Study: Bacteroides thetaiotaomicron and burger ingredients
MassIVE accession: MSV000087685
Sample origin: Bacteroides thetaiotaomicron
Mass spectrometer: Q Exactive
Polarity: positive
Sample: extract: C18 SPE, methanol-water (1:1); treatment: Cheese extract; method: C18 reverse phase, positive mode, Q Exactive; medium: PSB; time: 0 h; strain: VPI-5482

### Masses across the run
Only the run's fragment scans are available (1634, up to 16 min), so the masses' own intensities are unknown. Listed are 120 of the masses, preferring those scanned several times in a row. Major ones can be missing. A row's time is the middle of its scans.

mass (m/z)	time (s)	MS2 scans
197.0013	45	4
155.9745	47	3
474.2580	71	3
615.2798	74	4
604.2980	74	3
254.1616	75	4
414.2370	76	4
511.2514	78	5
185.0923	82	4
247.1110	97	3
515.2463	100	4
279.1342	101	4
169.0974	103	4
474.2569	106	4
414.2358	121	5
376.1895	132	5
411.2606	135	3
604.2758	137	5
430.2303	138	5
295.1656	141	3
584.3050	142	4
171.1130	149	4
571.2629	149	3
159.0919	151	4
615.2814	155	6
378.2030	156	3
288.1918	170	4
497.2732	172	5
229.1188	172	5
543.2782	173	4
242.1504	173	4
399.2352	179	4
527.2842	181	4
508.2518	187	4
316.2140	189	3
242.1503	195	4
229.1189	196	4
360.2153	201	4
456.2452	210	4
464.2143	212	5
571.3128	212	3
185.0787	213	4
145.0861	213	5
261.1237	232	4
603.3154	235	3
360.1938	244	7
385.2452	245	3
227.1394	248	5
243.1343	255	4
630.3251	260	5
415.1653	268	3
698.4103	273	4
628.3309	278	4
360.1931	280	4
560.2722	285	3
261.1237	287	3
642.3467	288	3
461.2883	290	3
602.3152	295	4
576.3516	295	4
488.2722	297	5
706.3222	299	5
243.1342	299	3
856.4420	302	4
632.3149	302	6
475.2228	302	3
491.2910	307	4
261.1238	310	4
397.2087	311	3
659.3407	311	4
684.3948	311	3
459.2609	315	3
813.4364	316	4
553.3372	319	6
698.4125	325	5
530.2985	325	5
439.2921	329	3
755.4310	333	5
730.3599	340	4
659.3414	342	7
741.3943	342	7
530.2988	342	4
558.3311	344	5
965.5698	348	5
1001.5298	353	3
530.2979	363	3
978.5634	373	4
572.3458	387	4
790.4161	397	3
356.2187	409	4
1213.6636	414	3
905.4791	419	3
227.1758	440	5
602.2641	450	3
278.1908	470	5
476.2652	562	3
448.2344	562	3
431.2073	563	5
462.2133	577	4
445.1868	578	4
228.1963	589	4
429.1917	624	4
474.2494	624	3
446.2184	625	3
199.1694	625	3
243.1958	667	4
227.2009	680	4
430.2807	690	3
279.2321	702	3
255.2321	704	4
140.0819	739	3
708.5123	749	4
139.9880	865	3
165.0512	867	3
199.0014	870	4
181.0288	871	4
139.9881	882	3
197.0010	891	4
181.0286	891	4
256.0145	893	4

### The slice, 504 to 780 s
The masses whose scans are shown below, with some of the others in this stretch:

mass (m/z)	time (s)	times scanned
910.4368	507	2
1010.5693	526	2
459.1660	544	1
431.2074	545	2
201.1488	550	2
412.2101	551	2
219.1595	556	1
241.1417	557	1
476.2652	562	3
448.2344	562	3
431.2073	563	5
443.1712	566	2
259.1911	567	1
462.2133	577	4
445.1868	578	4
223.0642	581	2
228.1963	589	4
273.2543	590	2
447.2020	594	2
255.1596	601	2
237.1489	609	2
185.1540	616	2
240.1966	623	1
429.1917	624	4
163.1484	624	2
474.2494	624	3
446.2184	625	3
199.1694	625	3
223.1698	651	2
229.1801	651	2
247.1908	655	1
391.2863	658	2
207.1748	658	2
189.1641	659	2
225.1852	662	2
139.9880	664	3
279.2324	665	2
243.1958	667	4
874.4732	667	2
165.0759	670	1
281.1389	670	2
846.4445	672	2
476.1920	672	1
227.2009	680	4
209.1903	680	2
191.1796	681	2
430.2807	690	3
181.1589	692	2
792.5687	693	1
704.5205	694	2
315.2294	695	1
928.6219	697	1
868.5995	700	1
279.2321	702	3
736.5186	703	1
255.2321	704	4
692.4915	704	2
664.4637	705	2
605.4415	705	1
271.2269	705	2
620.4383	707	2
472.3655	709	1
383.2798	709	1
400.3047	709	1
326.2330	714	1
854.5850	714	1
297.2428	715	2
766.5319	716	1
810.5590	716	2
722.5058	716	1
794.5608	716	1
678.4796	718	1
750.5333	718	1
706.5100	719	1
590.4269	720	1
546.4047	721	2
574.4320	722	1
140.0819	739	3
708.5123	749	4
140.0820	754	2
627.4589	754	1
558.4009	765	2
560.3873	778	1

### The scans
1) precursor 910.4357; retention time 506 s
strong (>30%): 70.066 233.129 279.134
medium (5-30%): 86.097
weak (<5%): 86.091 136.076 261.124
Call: Small ions: 86.097 C5H12N+, 70.066 C4H8N+. Possible markers: 86.097 (leucine or isoleucine immonium), 70.066 (proline immonium).

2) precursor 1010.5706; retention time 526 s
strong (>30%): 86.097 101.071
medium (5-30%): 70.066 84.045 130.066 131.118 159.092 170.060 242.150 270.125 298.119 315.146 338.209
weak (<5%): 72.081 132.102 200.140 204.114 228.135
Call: Best ion formula, uncertain: C49H76N11O12+. Estimated probability 0.77.
Peaks: 70.066 C4H8N+; 72.081 C4H10N+; 84.045 C4H6NO+; 86.097 C5H12N+; 101.071 C4H9N2O+; 130.066 C9H8N+; 131.118 C6H15N2O+; 132.102 C6H14NO2+; 159.092 C10H11N2+; 170.060 C11H8NO+; 204.114 C11H14N3O+; 228.135 C10H18N3O3+; 242.150 C11H20N3O3+; 298.119 C16H16N3O3+; 315.146 C16H19N4O3+

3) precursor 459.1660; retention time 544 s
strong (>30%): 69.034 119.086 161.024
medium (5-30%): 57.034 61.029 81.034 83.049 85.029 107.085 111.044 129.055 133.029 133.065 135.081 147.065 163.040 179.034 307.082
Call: Best ion formula, uncertain: C24H27O9+. Estimated probability 0.59.
Peaks: 57.034 C3H5O+; 61.029 C2H5O2+; 69.034 C4H5O+; 81.034 C5H5O+; 83.049 C5H7O+; 85.029 C4H5O2+; 107.085 C8H11+; 111.044 C6H7O2+; 119.086 C9H11+; 129.055 C6H9O3+; 133.029 C8H5O2+; 133.065 C9H9O+; 135.081 C9H11O+; 147.065 C6H11O4+; 161.024 C9H5O3+; 163.040 C9H7O3+; 179.034 C9H7O4+; 307.082 C15H15O7+

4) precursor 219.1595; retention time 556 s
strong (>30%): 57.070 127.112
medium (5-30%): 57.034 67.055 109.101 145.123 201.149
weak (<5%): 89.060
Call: C11H22O4, seen as [M+H]+: MG 8:0.
Peaks: 57.034 C3H5O+; 57.070 C4H9+; 67.055 C5H7+; 89.060 C4H9O2+; 109.101 C8H13+; 127.112 C8H15O+; 145.123 C8H17O2+; 201.149 C11H21O3+

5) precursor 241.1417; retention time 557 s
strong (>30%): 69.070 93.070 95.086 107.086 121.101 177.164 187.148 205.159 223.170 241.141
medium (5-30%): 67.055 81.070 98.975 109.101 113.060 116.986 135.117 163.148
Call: Comes out with scan 4, and the two masses fit one molecule, C11H22O4, as [M+H]+ there and [M+Na]+ here. Probably MG 8:0, C11H22O4, as [M+Na]+. Another ion of the same compound would help confirm this. Estimated probability 0.74.
Peaks: 67.055 C5H7+; 69.070 C5H9+; 81.070 C6H9+; 93.070 C7H9+; 95.086 C7H11+; 107.086 C8H11+; 109.101 C8H13+; 113.060 C6H9O2+; 121.101 C9H13+; 135.117 C10H15+; 241.141 C11H22NaO4+ precursor

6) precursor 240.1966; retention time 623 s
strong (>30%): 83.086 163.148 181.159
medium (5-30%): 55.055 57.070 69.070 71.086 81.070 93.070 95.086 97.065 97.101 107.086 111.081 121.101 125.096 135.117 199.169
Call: Best ion formula, uncertain: C14H26NO2+. Estimated probability 0.67.
Peaks: 55.055 C4H7+; 57.070 C4H9+; 69.070 C5H9+; 71.086 C5H11+; 81.070 C6H9+; 83.086 C6H11+; 93.070 C7H9+; 95.086 C7H11+; 97.065 C6H9O+; 97.101 C7H13+; 107.086 C8H11+; 111.081 C7H11O+; 121.101 C9H13+; 125.096 C8H13O+; 135.117 C10H15+; 163.148 C12H19+; 181.159 C12H21O+; 199.169 C12H23O2+

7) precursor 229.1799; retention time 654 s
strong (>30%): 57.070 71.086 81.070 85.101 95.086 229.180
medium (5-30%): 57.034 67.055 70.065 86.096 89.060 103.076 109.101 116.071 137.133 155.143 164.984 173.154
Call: Small ions: 173.154 C10H21O2+, 155.143 C10H19O+, 137.133 C10H17+, 109.101 C8H13+, 103.076 C5H11O2+, 95.086 C7H11+, 89.060 C4H9O2+, 85.101 C6H13+, 81.070 C6H9+, 71.086 C5H11+, 67.055 C5H7+, 57.070 C4H9+, 57.034 C3H5O+. Possible markers: 89.060 (polyethylene glycol unit).

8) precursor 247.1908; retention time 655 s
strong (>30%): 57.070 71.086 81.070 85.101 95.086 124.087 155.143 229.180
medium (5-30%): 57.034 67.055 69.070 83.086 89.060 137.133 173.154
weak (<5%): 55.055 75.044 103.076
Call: Probably MG 10:0, C13H26O4, as [M+H]+. Estimated probability 0.85.
Peaks: 57.034 C3H5O+; 57.070 C4H9+; 67.055 C5H7+; 69.070 C5H9+; 71.086 C5H11+; 81.070 C6H9+; 83.086 C6H11+; 85.101 C6H13+; 89.060 C4H9O2+; 95.086 C7H11+; 103.076 C5H11O2+; 137.133 C10H17+; 155.143 C10H19O+; 173.154 C10H21O2+; 229.180 C13H25O3+

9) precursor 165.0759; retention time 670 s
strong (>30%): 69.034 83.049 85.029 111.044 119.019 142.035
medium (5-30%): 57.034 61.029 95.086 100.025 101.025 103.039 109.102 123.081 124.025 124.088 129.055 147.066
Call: Likely formula C6H12O5 ([M+H]+, ion C6H13O5+). Estimated probability 0.72.
Peaks: 57.034 C3H5O+; 61.029 C2H5O2+; 69.034 C4H5O+; 83.049 C5H7O+; 85.029 C4H5O2+; 103.039 C4H7O3+; 111.044 C6H7O2+; 129.055 C6H9O3+; 147.066 C6H11O4+
Possible structures for C6H12O5 [M+H]+ (probability): 0.11 2-[(1R)-1,2-dihydroxyethyl]oxolane-3,4-diol, OCC(O)C1OCC(O)C1O; 0.10 Arabino-2-deoxyhexose, OCC1OC(O)CC(O)C1O; 0.07 2-deoxyglucose, O=CCC(O)C(O)C(O)CO; 0.06 2-(hydroxymethyl)oxane-2,4,5-triol, OCC1(O)CC(O)C(O)CO1; 0.05 1,5-anhydro-glucitol, OCC1OCC(O)C(O)C1O; 0.61 none of these

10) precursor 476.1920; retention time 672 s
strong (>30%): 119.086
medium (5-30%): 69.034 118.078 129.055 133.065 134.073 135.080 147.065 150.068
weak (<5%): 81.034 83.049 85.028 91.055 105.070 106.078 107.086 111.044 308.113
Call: Candidate ion formulas, none certain: C24H30NO9+ 0.89. Top candidate: [M+NH4]+ of C24H26O9. Assuming C24H30NO9+: fragments: 147.065 C6H11O4+, 135.080 C9H11O+, 133.065 C9H9O+, 129.055 C6H9O3+, 119.086 C9H11+, 107.086 C8H11+, 83.049 C5H7O+, 69.034 C4H5O+.

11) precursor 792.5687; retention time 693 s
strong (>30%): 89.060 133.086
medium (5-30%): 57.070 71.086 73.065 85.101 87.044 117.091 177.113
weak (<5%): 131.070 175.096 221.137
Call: Likely CCCCCCCCCCOCCOCCOCCOCCOCCOCCOCCOCCOCCOCCOCCOCCOCCOCCO or a close isomer (C38H78O15, [M+NH4]+). Estimated probability 0.71. Likely class: Organooxygen compounds.
Peaks: 57.070 C4H9+; 71.086 C5H11+; 73.065 C4H9O+; 85.101 C6H13+; 87.044 C4H7O2+; 89.060 C4H9O2+; 117.091 C6H13O2+; 133.086 C6H13O3+; 177.113 C8H17O4+

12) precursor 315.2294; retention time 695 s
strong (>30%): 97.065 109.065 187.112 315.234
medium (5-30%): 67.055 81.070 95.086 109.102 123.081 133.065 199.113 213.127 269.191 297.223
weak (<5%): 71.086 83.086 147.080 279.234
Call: Small ions: 123.081 C8H11O+, 109.102 C8H13+, 109.065 C7H9O+, 97.065 C6H9O+, 95.086 C7H11+, 81.070 C6H9+, 67.055 C5H7+.

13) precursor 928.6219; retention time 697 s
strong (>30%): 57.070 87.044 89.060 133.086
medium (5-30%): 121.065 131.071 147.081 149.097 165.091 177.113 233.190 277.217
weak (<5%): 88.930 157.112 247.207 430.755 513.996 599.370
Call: [M+NH4]+ of C46H86O17; a weak lead is CC(C)(C)CC(C)(C)c1ccc(OCCOCCOCCOCCOCCOCCOCCOCCOCCOCCOCCOCCOCCOCCOCCOCCO)cc1 or something close to it. Estimated probability 0.51.
Peaks: 57.070 C4H9+; 87.044 C4H7O2+; 89.060 C4H9O2+; 121.065 C8H9O+; 131.071 C6H11O3+; 133.086 C6H13O3+; 147.081 C10H11O+; 149.097 C10H13O+; 165.091 C10H13O2+; 177.113 C8H17O4+; 233.190 C16H25O+; 277.217 C18H29O2+
Possible structures for C46H86O17 [M+NH4]+ (probability): 0.35 CC(C)(C)CC(C)(C)c1ccc(OCCOCCOCCOCCOCCOCCOCCOCCOCCOCCOCCOCCOCCOCCOCCOCCO)cc1; 0.25 CCCCCCCCc1ccc(OCCOCCOCCOCCOCCOCCOCCOCCOCCOCCOCCOCCOCCOCCOCCOCCO)cc1; 0.40 none of these

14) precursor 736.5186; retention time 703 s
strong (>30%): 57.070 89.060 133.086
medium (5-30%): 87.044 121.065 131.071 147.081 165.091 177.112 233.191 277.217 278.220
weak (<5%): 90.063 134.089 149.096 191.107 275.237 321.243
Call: Best ion formula, uncertain: C38H74NO12+. Estimated probability 0.57.
Peaks: 57.070 C4H9+; 87.044 C4H7O2+; 89.060 C4H9O2+; 121.065 C8H9O+; 131.071 C6H11O3+; 133.086 C6H13O3+; 147.081 C10H11O+; 149.096 C10H13O+; 165.091 C10H13O2+; 177.112 C8H17O4+; 233.191 C16H25O+; 277.217 C18H29O2+
Possible structures for C38H70O12 [M+NH4]+ (probability): 0.17 CCOCCOCCOCCOCCOCCOCCOCCOCCOCCOCCOCCOc1ccc(C(C)(C)CC(C)(C)C)cc1 (in silico); 0.83 none of these

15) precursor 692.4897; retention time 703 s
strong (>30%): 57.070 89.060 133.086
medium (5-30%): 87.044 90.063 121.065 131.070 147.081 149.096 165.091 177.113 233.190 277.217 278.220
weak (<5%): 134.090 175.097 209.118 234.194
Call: Small ions: 149.096 C10H13O+, 133.086 C6H13O3+, 131.070 C6H11O3+, 121.065 C8H9O+, 89.060 C4H9O2+, 87.044 C4H7O2+, 57.070 C4H9+. Possible markers: 133.086 (polyethylene glycol unit), 89.060 (polyethylene glycol unit).

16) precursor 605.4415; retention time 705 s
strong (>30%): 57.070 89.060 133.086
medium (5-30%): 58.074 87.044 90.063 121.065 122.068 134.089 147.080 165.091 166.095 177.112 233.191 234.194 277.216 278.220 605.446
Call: Best ion formula, uncertain: C36H61O7+. Estimated probability 0.55.
Peaks: 57.070 C4H9+; 87.044 C4H7O2+; 121.065 C8H9O+; 147.080 C10H11O+; 165.091 C10H13O2+; 277.216 C18H29O2+; 605.446 C36H61O7+ precursor

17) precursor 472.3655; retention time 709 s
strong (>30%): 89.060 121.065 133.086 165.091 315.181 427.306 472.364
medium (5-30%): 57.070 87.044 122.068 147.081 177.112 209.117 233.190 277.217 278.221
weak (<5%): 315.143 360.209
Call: Best ion formula, uncertain: C26H50NO6+. Estimated probability 0.59.
Peaks: 57.070 C4H9+; 87.044 C4H7O2+; 121.065 C8H9O+; 147.081 C10H11O+; 165.091 C10H13O2+; 209.117 C12H17O3+; 233.190 C16H25O+; 315.181 C16H27O6+; 427.306 C24H43O6+; 472.364 C26H50NO6+ precursor
Possible structures for C26H46O6 [M+NH4]+ (probability): 0.39 CCOCCOCCOCCOCCOCCOc1ccc(C(C)(C)CC(C)(C)C)cc1; 0.61 none of these

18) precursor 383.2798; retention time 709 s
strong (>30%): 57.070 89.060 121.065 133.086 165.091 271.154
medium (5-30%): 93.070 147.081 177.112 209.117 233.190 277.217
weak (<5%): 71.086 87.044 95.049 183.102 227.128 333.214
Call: Likely Triton X-45(n=4), CC(C)(C)CC(C)(C)c1ccc(OCCOCCOCCOCCO)cc1 (C22H38O5, [M+H]+). Estimated probability 0.77. Likely class: Benzene and substituted derivatives.
Peaks: 57.070 C4H9+ (*C(C)(C)C); 71.086 C5H11+ (*CC(C)(C)C); 93.070 C7H9+; 121.065 C8H9O+; 147.081 C10H11O+; 165.091 C10H13O2+; 209.117 C12H17O3+; 233.190 C16H25O+ (*CCOc1ccc(C(C)(C)CC(C)(C)C)cc1); 271.154 C14H23O5+ (*c1ccc(OCCOCCOCCOCCO)cc1); 277.217 C18H29O2+ (*CCOCCOc1ccc(C(C)(C)CC(C)(C)C)cc1)
Possible structures for C22H38O5 [M+H]+ (probability): 0.77 Triton X-45(n=4), CC(C)(C)CC(C)(C)c1ccc(OCCOCCOCCOCCO)cc1; 0.23 none of these

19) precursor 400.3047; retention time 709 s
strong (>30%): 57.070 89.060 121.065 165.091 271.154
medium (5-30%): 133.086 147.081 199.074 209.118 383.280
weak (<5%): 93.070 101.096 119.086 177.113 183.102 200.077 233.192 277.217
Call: Likely Triton X-45(n=4), CC(C)(C)CC(C)(C)c1ccc(OCCOCCOCCOCCO)cc1 (C22H38O5, [M+NH4]+). Estimated probability 0.80. Likely class: Benzene and substituted derivatives.
Peaks: 57.070 C4H9+ (*C(C)(C)C); 119.086 C9H11+; 121.065 C8H9O+; 147.081 C10H11O+; 165.091 C10H13O2+; 209.118 C12H17O3+; 271.154 C14H23O5+ (*c1ccc(OCCOCCOCCOCCO)cc1); 383.280 C22H39O5+
Possible structures for C22H38O5 [M+NH4]+ (probability): 0.80 Triton X-45(n=4), CC(C)(C)CC(C)(C)c1ccc(OCCOCCOCCOCCO)cc1; 0.20 none of these

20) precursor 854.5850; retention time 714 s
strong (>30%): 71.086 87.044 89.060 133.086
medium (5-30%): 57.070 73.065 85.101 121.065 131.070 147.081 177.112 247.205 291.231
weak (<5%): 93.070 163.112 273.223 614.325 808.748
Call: [M+NH4]+ of C43H80O15; a weak lead is CCCCCCCCCc1ccc(OCCOCCOCCOCCOCCOCCOCCOCCOCCOCCOCCOCCOCCOCCO)cc1 or something close to it. Estimated probability 0.52.
Peaks: 57.070 C4H9+; 71.086 C5H11+; 73.065 C4H9O+; 85.101 C6H13+; 87.044 C4H7O2+; 89.060 C4H9O2+; 121.065 C8H9O+; 131.070 C6H11O3+; 133.086 C6H13O3+; 147.081 C10H11O+; 177.112 C8H17O4+; 247.205 C17H27O+; 273.223 C19H29O+
Possible structures for C43H80O15 [M+NH4]+ (probability): 0.33 CCCCCCCCCc1ccc(OCCOCCOCCOCCOCCOCCOCCOCCOCCOCCOCCOCCOCCOCCO)cc1; 0.06 CCC(C)CCC(CC)c1ccc(OCCOCCOCCOCCOCCOCCOCCOCCOCCOCCOCCOCCOCCOCCO)cc1; 0.04 CCCCCCC(C)(C)c1ccc(OCCOCCOCCOCCOCCOCCOCCOCCOCCOCCOCCOCCOCCOCCO)cc1; 0.57 none of these

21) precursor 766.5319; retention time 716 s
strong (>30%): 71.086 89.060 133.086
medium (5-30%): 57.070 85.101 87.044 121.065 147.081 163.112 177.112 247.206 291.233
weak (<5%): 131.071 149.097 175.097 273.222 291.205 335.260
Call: [M+NH4]+ of C39H72O13; a weak lead is CCCCCCCCCc1ccc(OCCOCCOCCOCCOCCOCCOCCOCCOCCOCCOCCOCCO)cc1 or something close to it. Estimated probability 0.53. Likely class: Phenol ethers.
Peaks: 57.070 C4H9+; 71.086 C5H11+; 85.101 C6H13+; 87.044 C4H7O2+; 89.060 C4H9O2+; 121.065 C8H9O+; 131.071 C6H11O3+; 133.086 C6H13O3+; 147.081 C10H11O+; 149.097 C10H13O+; 163.112 C11H15O+; 175.097 C8H15O4+; 177.112 C8H17O4+; 247.206 C17H27O+; 291.233 C19H31O2+
Possible structures for C39H72O13 [M+NH4]+ (probability): 0.34 CCCCCCCCCc1ccc(OCCOCCOCCOCCOCCOCCOCCOCCOCCOCCOCCOCCO)cc1; 0.10 CCCCCCC(C)(C)c1ccc(OCCOCCOCCOCCOCCOCCOCCOCCOCCOCCOCCOCCO)cc1; 0.06 CCC(C)CCC(CC)c1ccc(OCCOCCOCCOCCOCCOCCOCCOCCOCCOCCOCCOCCO)cc1; 0.03 CCCCC(CCCC)c1ccc(OCCOCCOCCOCCOCCOCCOCCOCCOCCOCCOCCOCCO)cc1; 0.47 none of these

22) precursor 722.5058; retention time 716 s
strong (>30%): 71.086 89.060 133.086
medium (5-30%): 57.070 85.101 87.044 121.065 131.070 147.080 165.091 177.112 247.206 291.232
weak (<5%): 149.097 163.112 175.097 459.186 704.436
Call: [M+NH4]+ of C37H68O12; a weak lead is CCCCCCCCCc1ccc(OCCOCCOCCOCCOCCOCCOCCOCCOCCOCCOCCO)cc1 or something close to it. Estimated probability 0.53. Likely class: Phenol ethers.
Peaks: 57.070 C4H9+; 71.086 C5H11+; 85.101 C6H13+; 87.044 C4H7O2+; 89.060 C4H9O2+; 121.065 C8H9O+; 131.070 C6H11O3+; 133.086 C6H13O3+; 147.080 C10H11O+; 165.091 C10H13O2+; 175.097 C8H15O4+; 177.112 C8H17O4+; 247.206 C17H27O+; 291.232 C19H31O2+
Possible structures for C37H68O12 [M+NH4]+ (probability): 0.37 CCCCCCCCCc1ccc(OCCOCCOCCOCCOCCOCCOCCOCCOCCOCCOCCO)cc1; 0.11 CCCCCCC(C)(C)c1ccc(OCCOCCOCCOCCOCCOCCOCCOCCOCCOCCOCCO)cc1; 0.06 CCC(C)CCC(CC)c1ccc(OCCOCCOCCOCCOCCOCCOCCOCCOCCOCCOCCO)cc1; 0.46 none of these

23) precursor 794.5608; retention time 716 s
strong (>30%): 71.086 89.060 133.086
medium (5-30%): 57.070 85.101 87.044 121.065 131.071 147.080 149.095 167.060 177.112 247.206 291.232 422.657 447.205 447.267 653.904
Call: Best ion formula, uncertain: C39H81NNaO13+. Another ion of the same compound would help confirm this. Estimated probability 0.78.
Peaks: 57.070 C4H9+; 71.086 C5H11+; 85.101 C6H13+; 87.044 C4H7O2+; 89.060 C4H9O2+; 121.065 C8H9O+; 131.071 C6H11O3+; 133.086 C6H13O3+; 147.080 C10H11O+; 177.112 C8H17O4+; 247.206 C17H27O+; 291.232 C19H31O2+

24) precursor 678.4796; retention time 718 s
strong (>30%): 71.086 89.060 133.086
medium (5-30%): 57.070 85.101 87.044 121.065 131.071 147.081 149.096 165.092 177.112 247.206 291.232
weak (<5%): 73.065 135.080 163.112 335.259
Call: [M+NH4]+ of C35H64O11; a weak lead is CCCCCCCCCc1ccc(OCCOCCOCCOCCOCCOCCOCCOCCOCCOCCO)cc1 or something close to it. Estimated probability 0.52.
Peaks: 57.070 C4H9+; 71.086 C5H11+; 85.101 C6H13+; 87.044 C4H7O2+; 89.060 C4H9O2+; 121.065 C8H9O+; 131.071 C6H11O3+; 133.086 C6H13O3+; 147.081 C10H11O+; 149.096 C10H13O+; 165.092 C10H13O2+; 177.112 C8H17O4+; 247.206 C17H27O+; 291.232 C19H31O2+
Possible structures for C35H64O11 [M+NH4]+ (probability): 0.17 CCCCCCCCCc1ccc(OCCOCCOCCOCCOCCOCCOCCOCCOCCOCCO)cc1; 0.14 CCCCCCC(C)(C)c1ccc(OCCOCCOCCOCCOCCOCCOCCOCCOCCOCCO)cc1; 0.06 CC(C)CC(C)CC(C)c1ccc(OCCOCCOCCOCCOCCOCCOCCOCCOCCOCCO)cc1; 0.63 none of these

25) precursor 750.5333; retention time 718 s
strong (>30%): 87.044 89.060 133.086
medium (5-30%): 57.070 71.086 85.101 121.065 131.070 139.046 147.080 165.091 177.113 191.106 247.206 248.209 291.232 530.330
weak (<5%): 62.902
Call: Best ion formula, uncertain: C39H76NO12+. Estimated probability 0.64.
Peaks: 57.070 C4H9+; 71.086 C5H11+; 85.101 C6H13+; 87.044 C4H7O2+; 89.060 C4H9O2+; 121.065 C8H9O+; 131.070 C6H11O3+; 133.086 C6H13O3+; 147.080 C10H11O+; 165.091 C10H13O2+; 177.113 C8H17O4+; 247.206 C17H27O+; 291.232 C19H31O2+
Possible structures for C39H72O12 [M+NH4]+ (probability): 0.13 CCCCCCCCCc1ccc(OCCOCCOCCOCCOCCOCCOCCOCCOCCOCCOCCOCC)cc1; 0.87 none of these

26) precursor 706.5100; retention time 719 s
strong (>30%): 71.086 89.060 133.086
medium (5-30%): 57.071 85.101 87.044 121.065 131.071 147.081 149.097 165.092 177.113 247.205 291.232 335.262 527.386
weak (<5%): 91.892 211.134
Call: [M+NH4]+ of C37H68O11; a weak lead is CCCCCCCCCc1ccc(OCCOCCOCCOCCOCCOCCOCCOCCOCCOCCOCC)cc1 or something close to it. Estimated probability 0.52.
Peaks: 57.071 C4H9+; 71.086 C5H11+; 85.101 C6H13+; 87.044 C4H7O2+; 121.065 C8H9O+; 131.071 C6H11O3+; 147.081 C10H11O+; 149.097 C10H13O+; 165.092 C10H13O2+; 211.134 C12H19O3+; 247.205 C17H27O+; 291.232 C19H31O2+
Possible structures for C37H68O11 [M+NH4]+ (probability): 0.23 CCCCCCCCCc1ccc(OCCOCCOCCOCCOCCOCCOCCOCCOCCOCCOCC)cc1; 0.04 CCCCCCCCCCCc1ccc(OCCOCCOCCOCCOCCOCCOCCOCCOCCOCCO)cc1 (in silico); 0.73 none of these

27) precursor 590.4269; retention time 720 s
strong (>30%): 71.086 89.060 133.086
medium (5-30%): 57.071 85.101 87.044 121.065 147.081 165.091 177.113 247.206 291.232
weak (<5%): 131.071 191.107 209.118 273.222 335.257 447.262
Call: [M+NH4]+ of C31H56O9; a weak lead is CCCCCCCCCc1ccc(OCCOCCOCCOCCOCCOCCOCCOCCO)cc1 or something close to it. Estimated probability 0.52. Likely class: Phenol ethers.
Peaks: 57.071 C4H9+; 71.086 C5H11+; 85.101 C6H13+; 87.044 C4H7O2+; 121.065 C8H9O+; 131.071 C6H11O3+; 147.081 C10H11O+; 165.091 C10H13O2+; 209.118 C12H17O3+; 247.206 C17H27O+; 291.232 C19H31O2+
Possible structures for C31H56O9 [M+NH4]+ (probability): 0.30 CCCCCCCCCc1ccc(OCCOCCOCCOCCOCCOCCOCCOCCO)cc1; 0.20 CCCCCCC(C)(C)c1ccc(OCCOCCOCCOCCOCCOCCOCCOCCO)cc1; 0.50 none of these

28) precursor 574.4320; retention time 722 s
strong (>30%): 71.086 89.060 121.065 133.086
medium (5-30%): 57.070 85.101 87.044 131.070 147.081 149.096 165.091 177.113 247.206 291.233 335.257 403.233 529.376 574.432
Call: [M+NH4]+ of C31H56O8; a weak lead is CCCCCCCCCc1ccc(OCCOCCOCCOCCOCCOCCOCCOCC)cc1 or something close to it. Estimated probability 0.51.
Peaks: 57.070 C4H9+; 71.086 C5H11+; 85.101 C6H13+; 87.044 C4H7O2+; 121.065 C8H9O+; 131.070 C6H11O3+; 147.081 C10H11O+; 149.096 C10H13O+; 165.091 C10H13O2+; 247.206 C17H27O+; 291.233 C19H31O2+; 403.233 C20H35O8+; 529.376 C29H53O8+; 574.432 C31H60NO8+ precursor

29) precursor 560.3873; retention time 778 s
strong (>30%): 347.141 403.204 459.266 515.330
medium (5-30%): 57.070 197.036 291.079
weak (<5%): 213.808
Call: Candidate ion formulas, none certain: C33H55NO4P+ 0.32. Neutral losses: C2H7N to 515.330. Small ions: 57.070 C4H9+.

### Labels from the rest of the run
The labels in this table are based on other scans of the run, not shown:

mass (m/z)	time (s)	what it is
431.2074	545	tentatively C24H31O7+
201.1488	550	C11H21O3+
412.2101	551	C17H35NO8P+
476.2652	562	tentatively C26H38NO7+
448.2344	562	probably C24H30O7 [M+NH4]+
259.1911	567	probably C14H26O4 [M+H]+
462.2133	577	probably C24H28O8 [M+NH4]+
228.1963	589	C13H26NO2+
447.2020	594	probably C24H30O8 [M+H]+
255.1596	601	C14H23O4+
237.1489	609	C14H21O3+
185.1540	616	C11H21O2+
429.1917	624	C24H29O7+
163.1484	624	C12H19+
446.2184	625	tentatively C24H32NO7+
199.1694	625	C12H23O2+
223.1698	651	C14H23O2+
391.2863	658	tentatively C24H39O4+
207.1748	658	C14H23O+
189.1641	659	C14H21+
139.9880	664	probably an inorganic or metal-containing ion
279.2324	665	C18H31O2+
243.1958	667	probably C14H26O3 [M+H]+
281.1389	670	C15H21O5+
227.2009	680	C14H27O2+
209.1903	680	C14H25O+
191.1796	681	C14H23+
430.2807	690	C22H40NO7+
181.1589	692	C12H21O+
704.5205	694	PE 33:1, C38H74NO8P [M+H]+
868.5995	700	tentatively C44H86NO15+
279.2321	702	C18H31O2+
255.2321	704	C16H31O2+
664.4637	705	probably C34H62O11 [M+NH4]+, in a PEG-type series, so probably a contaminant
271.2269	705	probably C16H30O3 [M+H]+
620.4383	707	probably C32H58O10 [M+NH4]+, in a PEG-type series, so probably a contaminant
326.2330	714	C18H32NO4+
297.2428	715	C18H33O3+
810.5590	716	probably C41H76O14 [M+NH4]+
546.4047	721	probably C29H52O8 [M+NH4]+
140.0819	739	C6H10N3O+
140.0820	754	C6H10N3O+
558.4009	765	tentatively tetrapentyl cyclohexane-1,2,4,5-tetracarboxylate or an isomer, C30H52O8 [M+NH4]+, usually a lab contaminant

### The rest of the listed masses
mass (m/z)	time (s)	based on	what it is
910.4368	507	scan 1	no label
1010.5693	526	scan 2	tentatively C49H76N11O12+
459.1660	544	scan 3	tentatively C24H27O9+
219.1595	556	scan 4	putatively MG 8:0, C11H22O4 [M+H]+
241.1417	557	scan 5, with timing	probably [M+Na]+ of the molecule that gives 219.1595 (putatively MG 8:0)
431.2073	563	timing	probably [M+H]+ of the molecule that gives 448.2344 (C24H30O7)
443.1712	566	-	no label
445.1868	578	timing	probably [M+H]+ of the molecule that gives 462.2133 (C24H28O8)
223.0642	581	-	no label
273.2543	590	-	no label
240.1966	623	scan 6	tentatively C14H26NO2+
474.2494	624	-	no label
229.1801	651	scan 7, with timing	probably [M+H-H2O]+ of the molecule that gives 247.1908 (likely MG 10:0)
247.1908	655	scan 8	likely MG 10:0, C13H26O4 [M+H]+
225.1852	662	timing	probably [M+H-H2O]+ of the molecule that gives 243.1958 (C14H26O3)
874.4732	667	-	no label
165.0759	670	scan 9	probably C6H12O5 [M+H]+
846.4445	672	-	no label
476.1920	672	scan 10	no label
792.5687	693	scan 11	likely CCCCCCCCCCOCCOCCOCCOCCOCCOCCOCCOCCOCCOCCOCCOCCOCCOCCO or an isomer, C38H78O15 [M+NH4]+, usually a lab contaminant
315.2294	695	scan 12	no label
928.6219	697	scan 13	tentatively CC(C)(C)CC(C)(C)c1ccc(OCCOCCOCCOCCOCCOCCOCCOCCOCCOCCOCCOCCOCCOCCOCCOCCO)cc1 or an isomer, C46H86O17 [M+NH4]+, usually a lab contaminant
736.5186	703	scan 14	tentatively C38H74NO12+, in a PEG-type series, so probably a contaminant
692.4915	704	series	probably an ethoxylated polymer, one of a series 44.026 Da apart in neutral mass
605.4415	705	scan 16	tentatively C36H61O7+
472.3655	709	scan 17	tentatively C26H50NO6+, in a PEG-type series, so probably a contaminant
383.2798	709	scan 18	likely Triton X-45(n=4), C22H38O5 [M+H]+, usually a lab contaminant
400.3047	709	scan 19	likely Triton X-45(n=4), C22H38O5 [M+NH4]+, usually a lab contaminant
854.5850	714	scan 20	tentatively CCCCCCCCCc1ccc(OCCOCCOCCOCCOCCOCCOCCOCCOCCOCCOCCOCCOCCOCCO)cc1 or an isomer, C43H80O15 [M+NH4]+, usually a lab contaminant
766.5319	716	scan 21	tentatively CCCCCCCCCc1ccc(OCCOCCOCCOCCOCCOCCOCCOCCOCCOCCOCCOCCO)cc1 or an isomer, C39H72O13 [M+NH4]+, usually a lab contaminant
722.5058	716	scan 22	tentatively CCCCCCCCCc1ccc(OCCOCCOCCOCCOCCOCCOCCOCCOCCOCCOCCO)cc1 or an isomer, C37H68O12 [M+NH4]+, usually a lab contaminant
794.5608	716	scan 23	tentatively C39H81NNaO13+
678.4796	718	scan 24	tentatively CCCCCCCCCc1ccc(OCCOCCOCCOCCOCCOCCOCCOCCOCCOCCO)cc1 or an isomer, C35H64O11 [M+NH4]+, usually a lab contaminant
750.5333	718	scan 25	tentatively C39H76NO12+
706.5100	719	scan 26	tentatively CCCCCCCCCc1ccc(OCCOCCOCCOCCOCCOCCOCCOCCOCCOCCOCC)cc1 or an isomer, C37H68O11 [M+NH4]+, usually a lab contaminant
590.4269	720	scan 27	tentatively CCCCCCCCCc1ccc(OCCOCCOCCOCCOCCOCCOCCOCCO)cc1 or an isomer, C31H56O9 [M+NH4]+, usually a lab contaminant
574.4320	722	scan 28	tentatively CCCCCCCCCc1ccc(OCCOCCOCCOCCOCCOCCOCCOCC)cc1 or an isomer, C31H56O8 [M+NH4]+, usually a lab contaminant
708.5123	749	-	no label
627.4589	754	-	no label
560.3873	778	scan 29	no label

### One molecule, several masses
- At 556 s, 2 masses probably come from one molecule, putatively MG 8:0 (C11H22O4): 219.1595 [M+H]+ and 241.1417 [M+Na]+.
- At 562 s, 2 masses probably come from one molecule, C24H30O7: 448.2344 [M+NH4]+ and 431.2073 [M+H]+.
- At 577 s, 2 masses probably come from one molecule, C24H28O8: 462.2133 [M+NH4]+ and 445.1868 [M+H]+.
- At 655 s, 2 masses probably come from one molecule, likely MG 10:0 (C13H26O4): 247.1908 [M+H]+ and 229.1801 [M+H-H2O]+.
- At 667 s, 2 masses probably come from one molecule, C14H26O3: 243.1958 [M+H]+ and 225.1852 [M+H-H2O]+.